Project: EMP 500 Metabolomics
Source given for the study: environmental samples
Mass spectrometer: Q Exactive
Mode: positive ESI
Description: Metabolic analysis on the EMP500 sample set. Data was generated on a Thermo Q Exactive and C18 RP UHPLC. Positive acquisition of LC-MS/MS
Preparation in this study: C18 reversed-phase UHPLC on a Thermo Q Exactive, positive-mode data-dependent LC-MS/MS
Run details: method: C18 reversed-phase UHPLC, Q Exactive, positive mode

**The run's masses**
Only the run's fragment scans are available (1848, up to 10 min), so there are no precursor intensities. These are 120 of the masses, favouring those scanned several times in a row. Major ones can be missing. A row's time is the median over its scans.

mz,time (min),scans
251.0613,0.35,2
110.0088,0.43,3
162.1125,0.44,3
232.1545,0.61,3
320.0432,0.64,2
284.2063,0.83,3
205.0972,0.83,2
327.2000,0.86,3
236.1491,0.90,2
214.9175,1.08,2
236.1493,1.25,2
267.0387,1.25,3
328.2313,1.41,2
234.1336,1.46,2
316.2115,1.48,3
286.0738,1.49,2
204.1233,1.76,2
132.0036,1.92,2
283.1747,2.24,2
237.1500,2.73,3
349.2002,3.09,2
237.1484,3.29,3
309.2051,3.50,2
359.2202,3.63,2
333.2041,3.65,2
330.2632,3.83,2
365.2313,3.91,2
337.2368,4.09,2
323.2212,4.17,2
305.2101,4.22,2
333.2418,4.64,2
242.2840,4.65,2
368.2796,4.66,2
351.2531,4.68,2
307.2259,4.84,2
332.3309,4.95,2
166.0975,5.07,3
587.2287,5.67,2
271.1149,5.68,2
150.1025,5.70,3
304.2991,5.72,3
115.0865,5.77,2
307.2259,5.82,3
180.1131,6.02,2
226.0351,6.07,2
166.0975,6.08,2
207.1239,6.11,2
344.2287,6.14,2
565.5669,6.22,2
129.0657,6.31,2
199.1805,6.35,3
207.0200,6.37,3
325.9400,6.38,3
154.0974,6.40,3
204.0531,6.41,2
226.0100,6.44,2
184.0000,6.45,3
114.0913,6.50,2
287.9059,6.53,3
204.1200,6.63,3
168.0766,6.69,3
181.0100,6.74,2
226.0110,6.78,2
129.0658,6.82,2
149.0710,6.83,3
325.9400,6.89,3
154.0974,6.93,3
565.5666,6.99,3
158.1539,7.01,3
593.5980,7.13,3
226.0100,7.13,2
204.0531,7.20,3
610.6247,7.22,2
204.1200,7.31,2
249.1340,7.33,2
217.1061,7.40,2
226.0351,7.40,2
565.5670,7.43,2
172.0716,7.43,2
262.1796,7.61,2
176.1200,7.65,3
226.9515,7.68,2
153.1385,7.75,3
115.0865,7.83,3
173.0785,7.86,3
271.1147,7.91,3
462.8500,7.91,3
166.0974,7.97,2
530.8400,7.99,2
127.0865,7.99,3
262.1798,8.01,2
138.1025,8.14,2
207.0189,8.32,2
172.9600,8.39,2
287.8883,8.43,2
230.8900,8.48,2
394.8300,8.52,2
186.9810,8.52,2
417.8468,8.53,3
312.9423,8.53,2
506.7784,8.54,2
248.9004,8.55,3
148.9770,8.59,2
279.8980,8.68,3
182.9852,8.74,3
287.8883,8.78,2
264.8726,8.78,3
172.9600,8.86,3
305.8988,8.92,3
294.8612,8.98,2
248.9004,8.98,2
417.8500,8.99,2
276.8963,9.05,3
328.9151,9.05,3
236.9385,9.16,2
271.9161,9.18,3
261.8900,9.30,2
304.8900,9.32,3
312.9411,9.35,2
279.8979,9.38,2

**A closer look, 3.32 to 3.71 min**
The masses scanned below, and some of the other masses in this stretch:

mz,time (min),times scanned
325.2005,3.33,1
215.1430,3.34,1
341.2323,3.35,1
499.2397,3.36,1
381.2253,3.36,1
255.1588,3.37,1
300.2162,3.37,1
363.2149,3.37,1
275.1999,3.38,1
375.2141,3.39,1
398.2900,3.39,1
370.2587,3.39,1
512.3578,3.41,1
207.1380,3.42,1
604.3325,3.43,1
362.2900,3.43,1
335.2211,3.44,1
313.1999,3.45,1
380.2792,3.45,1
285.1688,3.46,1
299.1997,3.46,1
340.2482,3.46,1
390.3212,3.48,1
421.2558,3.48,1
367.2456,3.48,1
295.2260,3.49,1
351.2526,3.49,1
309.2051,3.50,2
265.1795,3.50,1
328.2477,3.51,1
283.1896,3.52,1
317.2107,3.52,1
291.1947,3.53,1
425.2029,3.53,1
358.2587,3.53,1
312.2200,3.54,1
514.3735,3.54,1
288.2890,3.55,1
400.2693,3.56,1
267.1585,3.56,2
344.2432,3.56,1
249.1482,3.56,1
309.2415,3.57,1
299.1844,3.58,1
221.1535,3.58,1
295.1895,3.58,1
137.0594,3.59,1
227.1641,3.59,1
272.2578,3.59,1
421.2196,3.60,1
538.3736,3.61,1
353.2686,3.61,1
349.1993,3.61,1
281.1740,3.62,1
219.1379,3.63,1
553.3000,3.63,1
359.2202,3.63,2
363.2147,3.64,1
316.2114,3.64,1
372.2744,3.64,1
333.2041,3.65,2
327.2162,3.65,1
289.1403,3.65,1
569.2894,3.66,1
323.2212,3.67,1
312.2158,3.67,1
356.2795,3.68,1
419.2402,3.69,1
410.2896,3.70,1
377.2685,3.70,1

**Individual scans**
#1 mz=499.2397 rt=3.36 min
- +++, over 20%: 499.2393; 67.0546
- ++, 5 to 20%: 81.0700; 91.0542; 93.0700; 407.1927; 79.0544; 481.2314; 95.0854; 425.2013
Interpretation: Neutral losses: H2O to 481.2314. Tentative formulas, best first: C21H39O13+ 0.84; C22H35N4O9+ 0.09. Top candidate: [M+H]+ of C21H38O13. If C21H39O13+: assigned ions: 481.2314 C21H37O12+, 425.2013 C18H33O11+, 407.1927 C18H31O10+, 95.0854 C7H11+, 93.0700 C7H9+, 91.0542 C7H7+, 81.0700 C6H9+, 79.0544 C6H7+, 67.0546 C5H7+.

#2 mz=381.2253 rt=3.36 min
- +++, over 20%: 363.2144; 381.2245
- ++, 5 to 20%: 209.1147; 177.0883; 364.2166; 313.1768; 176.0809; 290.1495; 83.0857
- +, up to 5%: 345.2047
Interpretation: C19H34NaO6+; most likely C19H34O6 as [M+Na]+. No structure assigned. Estimated probability 0.76.
Fragment ions:
  381.2245 C19H34NaO6+ precursor
  363.2144 C19H32NaO5+ loss of H2O
  209.1147 C10H18NaO3+ loss of C9H16O3
  177.0883 C9H14NaO2+
  83.0857 C6H11+

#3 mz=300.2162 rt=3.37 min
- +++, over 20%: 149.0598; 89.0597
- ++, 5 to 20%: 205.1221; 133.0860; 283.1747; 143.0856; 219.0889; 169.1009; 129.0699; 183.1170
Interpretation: Tentative composition C16H30NO4+. A better scan would help confirm this. Estimated probability 0.81.
Fragment ions:
  205.1221 C13H17O2+
  183.1170 C14H15+
  169.1009 C13H13+
  149.0598 C9H9O2+
  143.0856 C11H11+
  129.0699 C10H9+

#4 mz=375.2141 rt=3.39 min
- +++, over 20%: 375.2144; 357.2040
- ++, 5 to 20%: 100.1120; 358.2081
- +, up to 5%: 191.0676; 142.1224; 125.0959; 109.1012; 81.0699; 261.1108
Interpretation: C20H32NaO5+; most likely C20H32O5 as [M+Na]+. No structure assigned. Estimated probability 0.86.
Fragment ions:
  375.2144 C20H32NaO5+ precursor
  357.2040 C20H30NaO4+ loss of H2O
  191.0676 C9H12NaO3+ loss of C11H20O2
  125.0959 C8H13O+
  109.1012 C8H13+
  81.0699 C6H9+
Chance of each structure for C20H32O5 [M+Na]+:
  Prostaglandin E2, CCCCCC(O)C=CC1C(O)CC(=O)C1CC=CCCCC(=O)O: 22%
  PGI2, CCCCCC(O)C=CC1C(O)CC2OC(=CCCCC(=O)O)CC21: 8%
  PGD2 (LMFA03010004), CCCCCC(O)C=CC1C(=O)CC(O)C1CC=CCCCC(=O)O: 6%
  delta-12-Prostaglandin D2, CCCCCC(O)CC=C1C(=O)CC(O)C1CC=CCCCC(=O)O: 4%
  not listed: 60%

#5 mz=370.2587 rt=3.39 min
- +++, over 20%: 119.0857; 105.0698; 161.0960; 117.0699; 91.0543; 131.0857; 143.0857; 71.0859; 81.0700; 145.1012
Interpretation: Elutes with scan 4, and the two masses fit one molecule, C20H32O5, as [M+Na]+ there and [M+NH4]+ here. So this ion is probably C20H36NO5+.
Fragment ions:
  161.0960 C11H13O+
  145.1012 C11H13+
  143.0857 C11H11+
  131.0857 C10H11+
  119.0857 C9H11+
  117.0699 C9H9+
  105.0698 C8H9+
  91.0543 C7H7+
  81.0700 C6H9+
  71.0859 C5H11+

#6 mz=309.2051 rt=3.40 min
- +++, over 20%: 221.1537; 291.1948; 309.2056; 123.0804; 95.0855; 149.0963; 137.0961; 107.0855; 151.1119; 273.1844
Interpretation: Ion formula C18H29O4+; adduct and structure open. Estimated probability 0.99.
Fragment ions:
  309.2056 C18H29O4+ precursor
  291.1948 C18H27O3+ loss of H2O
  273.1844 C18H25O2+ loss of 2 H2O
  221.1537 C14H21O2+ loss of C4H8O2
  151.1119 C10H15O+ loss of C8H14O3
  149.0963 C10H13O+ loss of C8H16O3
  137.0961 C9H13O+ loss of C9H16O3
  123.0804 C8H11O+ loss of C10H18O3
  107.0855 C8H11+
  95.0855 C7H11+

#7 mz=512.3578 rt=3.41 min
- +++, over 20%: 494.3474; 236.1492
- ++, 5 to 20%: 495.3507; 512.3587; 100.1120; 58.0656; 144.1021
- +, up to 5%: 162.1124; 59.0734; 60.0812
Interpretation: C28H50NO7+; most likely C28H49NO7 as [M+H]+. No structure assigned. Estimated probability 0.95.
Fragment ions:
  512.3587 C28H50NO7+ precursor
  494.3474 C28H48NO6+ loss of H2O
  236.1492 C10H22NO5+
  162.1124 C7H16NO3+
  144.1021 C7H14NO2+
  100.1120 C6H14N+
  58.0656 C3H8N+

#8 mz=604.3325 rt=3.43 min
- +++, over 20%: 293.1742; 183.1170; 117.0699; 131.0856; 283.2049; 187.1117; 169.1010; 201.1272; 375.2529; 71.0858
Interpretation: C29H50NO12+; most likely C29H46O12 as [M+NH4]+. No structure assigned. Estimated probability 0.99. Class: Fatty Acyls.
Fragment ions:
  375.2529 C23H35O4+
  293.1742 C17H25O4+
  283.2049 C20H27O+
  201.1272 C14H17O+
  187.1117 C13H15O+
  183.1170 C14H15+
  169.1010 C13H13+
  131.0856 C10H11+
  117.0699 C9H9+
  71.0858 C5H11+

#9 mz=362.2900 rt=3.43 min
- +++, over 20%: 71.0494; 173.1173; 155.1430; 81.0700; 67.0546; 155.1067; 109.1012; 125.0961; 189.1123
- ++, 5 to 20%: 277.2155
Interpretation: Tentatively the lipid FA 19:1;O3 (C19H36O5, [M+NH4]+). Estimated probability 0.65.
Fragment ions:
  277.2155 C18H29O2+
  189.1123 C9H17O4+ loss of C10H23NO
  173.1173 C9H17O3+ loss of C10H23NO2
  155.1430 C10H19O+
  155.1067 C9H15O2+
  125.0961 C8H13O+
  109.1012 C8H13+
  81.0700 C6H9+
  71.0494 C4H7O+
  67.0546 C5H7+

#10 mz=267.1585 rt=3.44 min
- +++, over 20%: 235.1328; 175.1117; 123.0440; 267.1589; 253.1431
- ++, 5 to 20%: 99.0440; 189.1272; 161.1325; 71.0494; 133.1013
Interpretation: C15H23O4+; most likely C15H22O4 as [M+H]+. No structure assigned. Estimated probability 0.84.
Fragment ions:
  267.1589 C15H23O4+ precursor
  253.1431 C14H21O4+ loss of CH2
  235.1328 C14H19O3+ loss of CH4O
  189.1272 C13H17O+ loss of C2H6O3
  175.1117 C12H15O+ loss of C3H8O3
  161.1325 C12H17+ loss of C3H6O4
  133.1013 C10H13+ loss of C5H10O4
  123.0440 C7H7O2+ loss of C8H16O2
  99.0440 C5H7O2+ loss of C10H16O2
  71.0494 C4H7O+ loss of C11H16O3

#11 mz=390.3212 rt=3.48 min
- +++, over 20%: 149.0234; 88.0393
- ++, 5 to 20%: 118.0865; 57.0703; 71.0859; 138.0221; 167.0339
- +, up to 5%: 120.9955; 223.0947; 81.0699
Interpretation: Tentative composition C21H44NO5+.

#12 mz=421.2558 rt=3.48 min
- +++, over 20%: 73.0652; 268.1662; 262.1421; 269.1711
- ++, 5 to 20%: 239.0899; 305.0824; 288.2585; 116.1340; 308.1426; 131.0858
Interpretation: By mass alone: 131.0858 C10H11+, 73.0652 C4H9O+.

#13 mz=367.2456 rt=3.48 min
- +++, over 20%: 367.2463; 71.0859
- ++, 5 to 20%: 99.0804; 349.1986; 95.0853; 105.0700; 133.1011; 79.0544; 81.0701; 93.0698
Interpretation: Comes out with scan 9, and the two masses fit one molecule, C19H36O5, as [M+NH4]+ there and [M+Na]+ here. Tentatively the lipid FA 19:1;O3 (C19H36O5, [M+Na]+). This ion alone may not settle the call. Estimated probability 0.56.
Fragment ions:
  367.2463 C19H36NaO5+ precursor
  133.1011 C10H13+
  105.0700 C8H9+
  99.0804 C6H11O+
  95.0853 C7H11+
  93.0698 C7H9+
  81.0701 C6H9+
  79.0544 C6H7+
  71.0859 C5H11+

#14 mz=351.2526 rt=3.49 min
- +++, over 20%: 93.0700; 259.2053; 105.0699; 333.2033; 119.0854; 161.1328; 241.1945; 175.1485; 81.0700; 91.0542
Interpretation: Tentatively the lipid MG 18:4 (C21H34O4, [M+H]+). Estimated probability 0.66.
Fragment ions:
  259.2053 C18H27O+ loss of C3H8O3
  241.1945 C18H25+
  175.1485 C13H19+ loss of C8H16O4
  161.1328 C12H17+ loss of C9H18O4
  119.0854 C9H11+
  105.0699 C8H9+
  93.0700 C7H9+
  91.0542 C7H7+
  81.0700 C6H9+

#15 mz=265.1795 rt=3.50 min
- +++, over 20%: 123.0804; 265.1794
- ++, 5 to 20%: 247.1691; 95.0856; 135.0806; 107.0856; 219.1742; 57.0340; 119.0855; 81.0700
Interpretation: Ion formula C16H25O3+; adduct and structure open. Estimated probability 1.00.
Fragment ions:
  265.1794 C16H25O3+ precursor
  247.1691 C16H23O2+ loss of H2O
  219.1742 C15H23O+ loss of CH2O2
  135.0806 C9H11O+ loss of C7H14O2
  123.0804 C8H11O+ loss of C8H14O2
  119.0855 C9H11+ loss of C7H14O3
  107.0856 C8H11+ loss of C8H14O3
  95.0856 C7H11+ loss of C9H14O3
  81.0700 C6H9+ loss of C10H16O3
  57.0340 C3H5O+

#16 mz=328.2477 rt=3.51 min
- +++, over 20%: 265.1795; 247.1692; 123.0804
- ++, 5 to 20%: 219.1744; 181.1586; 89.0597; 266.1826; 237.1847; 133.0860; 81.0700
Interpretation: C18H34NO4+; most likely C18H30O4 as [M+NH4]+. No structure assigned. Estimated probability 0.98.
Fragment ions:
  265.1795 C16H25O3+
  247.1692 C16H23O2+
  237.1847 C15H25O2+ loss of C3H9NO2
  219.1744 C15H23O+
  181.1586 C12H21O+ loss of C6H13NO3
  123.0804 C8H11O+
  81.0700 C6H9+

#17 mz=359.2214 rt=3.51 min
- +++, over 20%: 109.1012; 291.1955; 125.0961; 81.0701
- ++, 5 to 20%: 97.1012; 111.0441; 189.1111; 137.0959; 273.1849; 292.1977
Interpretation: Ion formula C22H31O4+; adduct and structure open. Estimated probability 1.00.
Fragment ions:
  291.1955 C18H27O3+ loss of C4H4O
  273.1849 C18H25O2+ loss of C4H6O2
  189.1111 C9H17O4+ loss of C13H14
  137.0959 C9H13O+
  125.0961 C8H13O+
  111.0441 C6H7O2+
  109.1012 C8H13+
  97.1012 C7H13+
  81.0701 C6H9+

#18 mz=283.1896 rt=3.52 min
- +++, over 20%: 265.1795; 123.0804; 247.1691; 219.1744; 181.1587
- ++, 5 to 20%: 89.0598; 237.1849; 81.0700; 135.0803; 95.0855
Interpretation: Ion formula C16H27O4+; adduct and structure open. Estimated probability 0.99.
Fragment ions:
  265.1795 C16H25O3+ loss of H2O
  247.1691 C16H23O2+ loss of 2 H2O
  237.1849 C15H25O2+ loss of CH2O2
  219.1744 C15H23O+ loss of CH2O2 + H2O
  181.1587 C12H21O+ loss of C4H6O3
  135.0803 C9H11O+ loss of C7H16O3
  123.0804 C8H11O+ loss of C8H16O3
  95.0855 C7H11+ loss of C9H16O4
  81.0700 C6H9+

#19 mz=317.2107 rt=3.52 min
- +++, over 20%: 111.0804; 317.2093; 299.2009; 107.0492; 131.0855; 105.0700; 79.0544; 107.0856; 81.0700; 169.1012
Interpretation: Ion formula C20H29O3+; adduct and structure open. Estimated probability 0.99.
Fragment ions:
  317.2093 C20H29O3+ precursor
  299.2009 C20H27O2+ loss of H2O
  169.1012 C13H13+ loss of C7H16O3
  131.0855 C10H11+ loss of C10H18O3
  111.0804 C7H11O+
  107.0856 C8H11+
  107.0492 C7H7O+
  105.0700 C8H9+
  81.0700 C6H9+
  79.0544 C6H7+

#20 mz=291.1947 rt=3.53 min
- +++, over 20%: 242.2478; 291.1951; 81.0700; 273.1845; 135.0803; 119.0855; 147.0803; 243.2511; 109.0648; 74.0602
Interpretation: Tentative composition C18H27O3+. Estimated probability 0.79.
Fragment ions:
  291.1951 C18H27O3+ precursor
  273.1845 C18H25O2+ loss of H2O
  147.0803 C10H11O+ loss of C8H16O2
  135.0803 C9H11O+ loss of C9H16O2
  119.0855 C9H11+ loss of C9H16O3
  109.0648 C7H9O+ loss of C11H18O2
  81.0700 C6H9+

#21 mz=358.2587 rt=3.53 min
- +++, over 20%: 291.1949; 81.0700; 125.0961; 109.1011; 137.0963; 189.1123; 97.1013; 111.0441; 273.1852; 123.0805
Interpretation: C19H36NO5+; most likely C19H32O5 as [M+NH4]+. No structure assigned. Estimated probability 0.98.
Fragment ions:
  291.1949 C18H27O3+
  273.1852 C18H25O2+
  189.1123 C9H17O4+ loss of C10H19NO
  137.0963 C9H13O+
  125.0961 C8H13O+
  123.0805 C8H11O+
  111.0441 C6H7O2+
  109.1011 C8H13+
  97.1013 C7H13+
  81.0700 C6H9+

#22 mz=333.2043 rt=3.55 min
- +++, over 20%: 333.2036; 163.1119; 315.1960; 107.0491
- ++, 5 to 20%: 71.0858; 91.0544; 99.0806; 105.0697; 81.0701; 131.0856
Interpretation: Ion formula C20H29O4+; adduct and structure open. Estimated probability 1.00.
Fragment ions:
  333.2036 C20H29O4+ precursor
  315.1960 C20H27O3+ loss of H2O
  163.1119 C11H15O+ loss of C9H14O3
  131.0856 C10H11+
  107.0491 C7H7O+
  105.0697 C8H9+
  99.0806 C6H11O+
  91.0544 C7H7+
  81.0701 C6H9+
  71.0858 C5H11+

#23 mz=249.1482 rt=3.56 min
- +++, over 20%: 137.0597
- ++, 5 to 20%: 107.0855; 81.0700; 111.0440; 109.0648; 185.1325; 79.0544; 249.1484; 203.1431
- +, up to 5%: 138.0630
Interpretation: Comes out with scan 10, and the two masses fit one molecule, C15H22O4, as [M+H]+ there and [M+H-H2O]+ here. The ion is then C15H21O3+.
Fragment ions:
  249.1484 C15H21O3+ precursor
  203.1431 C14H19O+ loss of CH2O2
  185.1325 C14H17+ loss of CH2O2 + H2O
  137.0597 C8H9O2+ loss of C7H12O
  111.0440 C6H7O2+ loss of C9H14O
  109.0648 C7H9O+ loss of C8H12O2
  107.0855 C8H11+ loss of C7H10O3
  81.0700 C6H9+ loss of C9H12O3
  79.0544 C6H7+ loss of C9H14O3

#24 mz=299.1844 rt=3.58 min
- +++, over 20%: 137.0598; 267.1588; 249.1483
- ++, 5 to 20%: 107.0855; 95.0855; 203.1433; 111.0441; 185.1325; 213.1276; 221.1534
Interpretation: C16H27O5+; most likely C16H26O5 as [M+H]+. No structure assigned. Estimated probability 0.96.
Fragment ions:
  267.1588 C15H23O4+ loss of CH4O
  249.1483 C15H21O3+
  221.1534 C14H21O2+ loss of C2H6O3
  213.1276 C15H17O+
  203.1433 C14H19O+
  185.1325 C14H17+
  137.0598 C8H9O2+ loss of C8H18O3
  111.0441 C6H7O2+ loss of C10H20O3
  107.0855 C8H11+ loss of C8H16O5
  95.0855 C7H11+
Chance of each structure for C16H26O5 [M+H]+:
  9-(2-methoxy-3,4-dimethyl-5-oxofuran-2-yl)nonanoic acid, COC1(CCCCCCCCC(=O)O)OC(=O)C(C)=C1C (in silico): 13%
  not listed: 87%

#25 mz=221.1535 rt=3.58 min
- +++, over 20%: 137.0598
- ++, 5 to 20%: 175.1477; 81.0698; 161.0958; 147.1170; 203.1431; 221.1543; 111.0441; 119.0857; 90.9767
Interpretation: Ion formula C14H21O2+; adduct and structure open. Estimated probability 1.00.
Fragment ions:
  221.1543 C14H21O2+ precursor
  203.1431 C14H19O+ loss of H2O
  175.1477 C13H19+ loss of CH2O2
  161.0958 C11H13O+ loss of C3H8O
  147.1170 C11H15+ loss of C3H6O2
  137.0598 C8H9O2+ loss of C6H12
  119.0857 C9H11+ loss of C5H10O2
  111.0441 C6H7O2+ loss of C8H14
  81.0698 C6H9+ loss of C8H12O2

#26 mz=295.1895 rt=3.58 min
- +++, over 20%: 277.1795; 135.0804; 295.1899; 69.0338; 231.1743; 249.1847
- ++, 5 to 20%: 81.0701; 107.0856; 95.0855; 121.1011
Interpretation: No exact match. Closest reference: FA 18:2;O3 ([M+H-2H2O]+ 293.2111), shifted by +1.9793 (+O -CH2). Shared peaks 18, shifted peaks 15. Ion formula C17H27O4+. The scaffold is a hypothesis.
Fragment ions:
  295.1899 C17H27O4+ precursor
  277.1795 C17H25O3+ loss of H2O
  249.1847 C16H25O2+ loss of CH2O2
  231.1743 C16H23O+ loss of CH2O2 + H2O
  135.0804 C9H11O+ loss of C8H16O3
  121.1011 C9H13+ loss of C8H14O4
  107.0856 C8H11+ loss of C9H16O4
  95.0855 C7H11+
  81.0701 C6H9+
  69.0338 C4H5O+

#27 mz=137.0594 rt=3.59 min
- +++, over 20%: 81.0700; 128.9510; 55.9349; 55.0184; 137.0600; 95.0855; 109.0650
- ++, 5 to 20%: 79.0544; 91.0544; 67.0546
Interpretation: Ion formula C8H9O2+; adduct and structure open. Estimated probability 1.00.
Fragment ions:
  137.0600 C8H9O2+ precursor
  109.0650 C7H9O+ loss of CO
  91.0544 C7H7+ loss of CH2O2
  81.0700 C6H9+ loss of C2O2
  79.0544 C6H7+ loss of C2H2O2
  67.0546 C5H7+ loss of C3H2O2
  55.0184 C3H3O+ loss of C5H6O

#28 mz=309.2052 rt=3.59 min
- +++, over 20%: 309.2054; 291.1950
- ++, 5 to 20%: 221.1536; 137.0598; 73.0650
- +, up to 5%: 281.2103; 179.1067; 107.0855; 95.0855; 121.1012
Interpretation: Tentative composition C18H29O4+. Estimated probability 0.90.
Fragment ions:
  309.2054 C18H29O4+ precursor
  291.1950 C18H27O3+ loss of H2O
  281.2103 C17H29O3+ loss of CO
  221.1536 C14H21O2+ loss of C4H8O2
  179.1067 C11H15O2+ loss of C7H14O2
  137.0598 C8H9O2+ loss of C10H20O2
  121.1012 C9H13+ loss of C9H16O4
  107.0855 C8H11+
  95.0855 C7H11+
  73.0650 C4H9O+

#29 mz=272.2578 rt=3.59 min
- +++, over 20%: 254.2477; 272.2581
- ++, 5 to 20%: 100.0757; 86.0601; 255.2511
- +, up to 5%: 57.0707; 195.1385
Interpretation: C16H34NO2+; most likely C16H33NO2 as [M+H]+. No structure assigned. Estimated probability 0.81.
Fragment ions:
  272.2581 C16H34NO2+ precursor
  254.2477 C16H32NO+ loss of H2O
  100.0757 C5H10NO+ loss of C11H24O
  86.0601 C4H8NO+ loss of C12H26O
Chance of each structure for C16H33NO2 [M+H]+:
  CCCCCCCCCCCCN1CCOC(O)C1 (in silico): 11%
  not listed: 89%

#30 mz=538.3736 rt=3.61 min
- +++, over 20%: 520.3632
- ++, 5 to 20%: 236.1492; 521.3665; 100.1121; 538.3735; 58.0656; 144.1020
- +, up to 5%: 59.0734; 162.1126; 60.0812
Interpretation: Ion C30H52NO7+; neutral C30H51NO7, RDBE 6; structure open.
Fragment ions:
  538.3735 C30H52NO7+ precursor
  520.3632 C30H50NO6+ loss of H2O
  236.1492 C10H22NO5+
  162.1126 C7H16NO3+
  144.1020 C7H14NO2+
  100.1121 C6H14N+
  58.0656 C3H8N+

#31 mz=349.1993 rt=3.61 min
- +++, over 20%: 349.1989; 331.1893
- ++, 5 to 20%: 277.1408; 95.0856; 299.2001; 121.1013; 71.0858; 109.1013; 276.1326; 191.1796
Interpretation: Ion formula C18H30NaO5+; adduct and structure open. This ion alone may not settle the call. Estimated probability 0.92.
Fragment ions:
  349.1989 C18H30NaO5+ precursor
  331.1893 C18H28NaO4+ loss of H2O
  277.1408 C14H22NaO4+ loss of C4H8O
  276.1326 C14H21NaO4+•
  191.1796 C14H23+ loss of C4H7NaO5
  121.1013 C9H13+
  109.1013 C8H13+
  95.0856 C7H11+
  71.0858 C5H11+

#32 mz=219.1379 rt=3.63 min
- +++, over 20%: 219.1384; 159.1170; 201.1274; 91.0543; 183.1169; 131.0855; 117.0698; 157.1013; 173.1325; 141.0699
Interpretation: Ion formula C14H19O2+; adduct and structure open. Estimated probability 1.00.
Fragment ions:
  219.1384 C14H19O2+ precursor
  201.1274 C14H17O+ loss of H2O
  183.1169 C14H15+ loss of 2 H2O
  173.1325 C13H17+ loss of CH2O2
  159.1170 C12H15+ loss of C2H4O2
  157.1013 C12H13+ loss of C2H6O2
  141.0699 C11H9+
  131.0855 C10H11+ loss of C4H8O2
  117.0698 C9H9+ loss of C5H10O2
  91.0543 C7H7+ loss of C7H12O2

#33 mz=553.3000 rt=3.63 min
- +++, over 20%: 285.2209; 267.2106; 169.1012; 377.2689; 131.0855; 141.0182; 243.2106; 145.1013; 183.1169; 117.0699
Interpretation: Ion formula C29H45O10+; adduct and structure open. Estimated probability 0.99.
Fragment ions:
  377.2689 C23H37O4+ loss of C6H8O6
  285.2209 C20H29O+
  267.2106 C20H27+
  243.2106 C18H27+
  183.1169 C14H15+
  169.1012 C13H13+
  145.1013 C11H13+
  141.0182 C6H5O4+
  131.0855 C10H11+
  117.0699 C9H9+

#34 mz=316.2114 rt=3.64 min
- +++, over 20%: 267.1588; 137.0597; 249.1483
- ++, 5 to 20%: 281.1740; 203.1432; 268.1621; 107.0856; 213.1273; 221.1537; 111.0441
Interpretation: Comes out with scan 24, and together they fit one molecule, C16H26O5, as [M+H]+ there and [M+NH4]+ here. The ion is then C16H30NO5+.
Fragment ions:
  281.1740 C16H25O4+ loss of H2O + NH3
  267.1588 C15H23O4+
  249.1483 C15H21O3+
  221.1537 C14H21O2+
  213.1273 C15H17O+
  203.1432 C14H19O+
  137.0597 C8H9O2+
  111.0441 C6H7O2+
  107.0856 C8H11+
Chance of each structure for C16H26O5 [M+NH4]+:
  9-(2-methoxy-3,4-dimethyl-5-oxofuran-2-yl)nonanoic acid, COC1(CCCCCCCCC(=O)O)OC(=O)C(C)=C1C (in silico): 10%
  not listed: 90%

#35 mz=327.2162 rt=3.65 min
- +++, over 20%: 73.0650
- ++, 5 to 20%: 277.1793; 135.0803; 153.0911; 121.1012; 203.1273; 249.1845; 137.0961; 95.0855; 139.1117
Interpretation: Ion formula C18H31O5+; adduct and structure open. Estimated probability 0.98.
Fragment ions:
  277.1793 C17H25O3+
  249.1845 C16H25O2+ loss of C2H6O3
  203.1273 C10H19O4+ loss of C8H12O
  153.0911 C9H13O2+ loss of C9H18O3
  139.1117 C9H15O+ loss of C9H16O4
  137.0961 C9H13O+ loss of C9H18O4
  135.0803 C9H11O+ loss of C9H20O4
  121.1012 C9H13+
  95.0855 C7H11+
  73.0650 C4H9O+

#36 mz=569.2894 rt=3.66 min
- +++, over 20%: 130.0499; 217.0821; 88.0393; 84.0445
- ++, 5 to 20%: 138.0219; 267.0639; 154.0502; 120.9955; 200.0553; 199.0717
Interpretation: Tentative composition C28H45N2O8S+. Estimated probability 0.83. Class: Carboxylic acids and derivatives.
Fragment ions:
  217.0821 C8H13N2O5+
  200.0553 C8H10NO5+
  199.0717 C8H11N2O4+
  154.0502 C7H8NO3+
  138.0219 C3H8NO3S+
  130.0499 C5H8NO3+
  120.9955 C3H5O3S+
  88.0393 C3H6NO2+
  84.0445 C4H6NO+

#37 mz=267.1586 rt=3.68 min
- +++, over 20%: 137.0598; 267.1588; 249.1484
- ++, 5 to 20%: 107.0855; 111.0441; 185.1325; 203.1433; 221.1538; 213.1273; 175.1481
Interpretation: Ion formula C15H23O4+; adduct and structure open. Estimated probability 1.00.
Fragment ions:
  267.1588 C15H23O4+ precursor
  249.1484 C15H21O3+ loss of H2O
  221.1538 C14H21O2+ loss of CH2O2
  213.1273 C15H17O+ loss of 3 H2O
  203.1433 C14H19O+ loss of CH2O2 + H2O
  185.1325 C14H17+
  175.1481 C13H19+ loss of C2H4O4
  137.0598 C8H9O2+ loss of C7H14O2
  111.0441 C6H7O2+ loss of C9H16O2
  107.0855 C8H11+ loss of C7H12O4

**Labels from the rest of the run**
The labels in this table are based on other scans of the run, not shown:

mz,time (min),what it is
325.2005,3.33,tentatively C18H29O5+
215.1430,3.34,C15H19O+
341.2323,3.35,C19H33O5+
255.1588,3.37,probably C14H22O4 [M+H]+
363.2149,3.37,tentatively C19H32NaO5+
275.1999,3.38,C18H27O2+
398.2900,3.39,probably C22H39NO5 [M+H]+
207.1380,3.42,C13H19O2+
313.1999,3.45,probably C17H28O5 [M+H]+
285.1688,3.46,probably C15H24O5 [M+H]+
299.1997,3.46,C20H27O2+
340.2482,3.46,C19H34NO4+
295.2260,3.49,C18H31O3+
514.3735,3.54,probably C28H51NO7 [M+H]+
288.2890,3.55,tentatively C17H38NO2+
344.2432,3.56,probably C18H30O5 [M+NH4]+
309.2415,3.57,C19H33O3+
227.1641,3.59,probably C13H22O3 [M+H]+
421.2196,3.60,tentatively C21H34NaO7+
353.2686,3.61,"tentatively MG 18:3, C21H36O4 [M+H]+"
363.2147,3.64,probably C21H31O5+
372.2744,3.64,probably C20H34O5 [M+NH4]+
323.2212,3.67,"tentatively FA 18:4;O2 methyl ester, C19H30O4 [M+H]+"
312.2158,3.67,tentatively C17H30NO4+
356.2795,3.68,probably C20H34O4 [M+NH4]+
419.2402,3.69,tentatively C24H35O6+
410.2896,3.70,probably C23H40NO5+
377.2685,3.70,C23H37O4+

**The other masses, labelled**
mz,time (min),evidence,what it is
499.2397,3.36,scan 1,unknown
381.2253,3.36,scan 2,probably C19H34O6 [M+Na]+
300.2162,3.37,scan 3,tentatively C16H30NO4+
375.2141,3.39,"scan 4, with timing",probably [M+Na]+ of the molecule that gives 370.2587 (C20H32O5)
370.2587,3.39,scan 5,probably C20H32O5 [M+NH4]+
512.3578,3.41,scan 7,probably C28H49NO7 [M+H]+
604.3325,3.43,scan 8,probably C29H46O12 [M+NH4]+
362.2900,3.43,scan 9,"tentatively FA 19:1;O3, C19H36O5 [M+NH4]+"
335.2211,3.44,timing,probably [M+H-H2O]+ of the molecule that gives 370.2587 (C20H32O5)
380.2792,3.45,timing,probably [M+H-H2O]+ of the molecule that gives 398.2900 (C22H39NO5)
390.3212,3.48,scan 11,tentatively C21H44NO5+
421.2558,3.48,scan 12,unknown
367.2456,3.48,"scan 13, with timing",probably [M+Na]+ of the molecule that gives 362.2900 (tentatively FA 19:1;O3)
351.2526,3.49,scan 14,"tentatively MG 18:4, C21H34O4 [M+H]+"
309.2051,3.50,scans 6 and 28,C18H29O4+
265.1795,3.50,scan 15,C16H25O3+
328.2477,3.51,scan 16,probably C18H30O4 [M+NH4]+
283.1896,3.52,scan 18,C16H27O4+
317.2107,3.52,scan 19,C20H29O3+
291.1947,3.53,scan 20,tentatively C18H27O3+
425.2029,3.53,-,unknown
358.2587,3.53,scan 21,probably C19H32O5 [M+NH4]+
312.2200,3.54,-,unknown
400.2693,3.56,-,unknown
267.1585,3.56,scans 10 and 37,probably C15H22O4 [M+H]+
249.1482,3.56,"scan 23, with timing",probably [M+H-H2O]+ of the molecule that gives 267.1585 (C15H22O4)
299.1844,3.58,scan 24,probably C16H26O5 [M+H]+
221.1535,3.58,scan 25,C14H21O2+
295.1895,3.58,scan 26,C17H27O4+
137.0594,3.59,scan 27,C8H9O2+
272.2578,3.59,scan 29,probably C16H33NO2 [M+H]+
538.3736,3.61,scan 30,C30H52NO7+
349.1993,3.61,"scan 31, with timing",probably [M+Na]+ of the molecule that gives 344.2432 (C18H30O5)
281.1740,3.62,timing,probably [M+H-H2O]+ of the molecule that gives 299.1844 (C16H26O5)
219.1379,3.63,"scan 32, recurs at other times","C14H19O2+ (perhaps background, or a peak's tail)"
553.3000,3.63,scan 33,C29H45O10+
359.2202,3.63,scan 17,C22H31O4+
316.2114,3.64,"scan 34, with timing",probably [M+NH4]+ of the molecule that gives 299.1844 (C16H26O5)
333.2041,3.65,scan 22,C20H29O4+
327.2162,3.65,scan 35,C18H31O5+
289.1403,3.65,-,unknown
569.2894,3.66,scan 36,tentatively C28H45N2O8S+

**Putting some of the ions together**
- At 3.39 min, 2 masses probably come from one molecule, C22H39NO5: 398.2900 [M+H]+ and 380.2792 [M+H-H2O]+.
- At 3.39 min, 3 masses probably come from one molecule, C20H32O5: 370.2587 [M+NH4]+, 375.2141 [M+Na]+ and 335.2211 [M+H-H2O]+.
- At 3.43 min, 2 masses probably come from one molecule, tentatively FA 19:1;O3 (C19H36O5): 362.2900 [M+NH4]+ and 367.2456 [M+Na]+.
- At 3.56 min, 2 masses probably come from one molecule, C15H22O4: 267.1585 [M+H]+ and 249.1482 [M+H-H2O]+.
- At 3.56 min, 2 masses probably come from one molecule, C18H30O5: 344.2432 [M+NH4]+ and 349.1993 [M+Na]+.
- At 3.58 min, 3 masses probably come from one molecule, C16H26O5: 299.1844 [M+H]+, 316.2114 [M+NH4]+ and 281.1740 [M+H-H2O]+.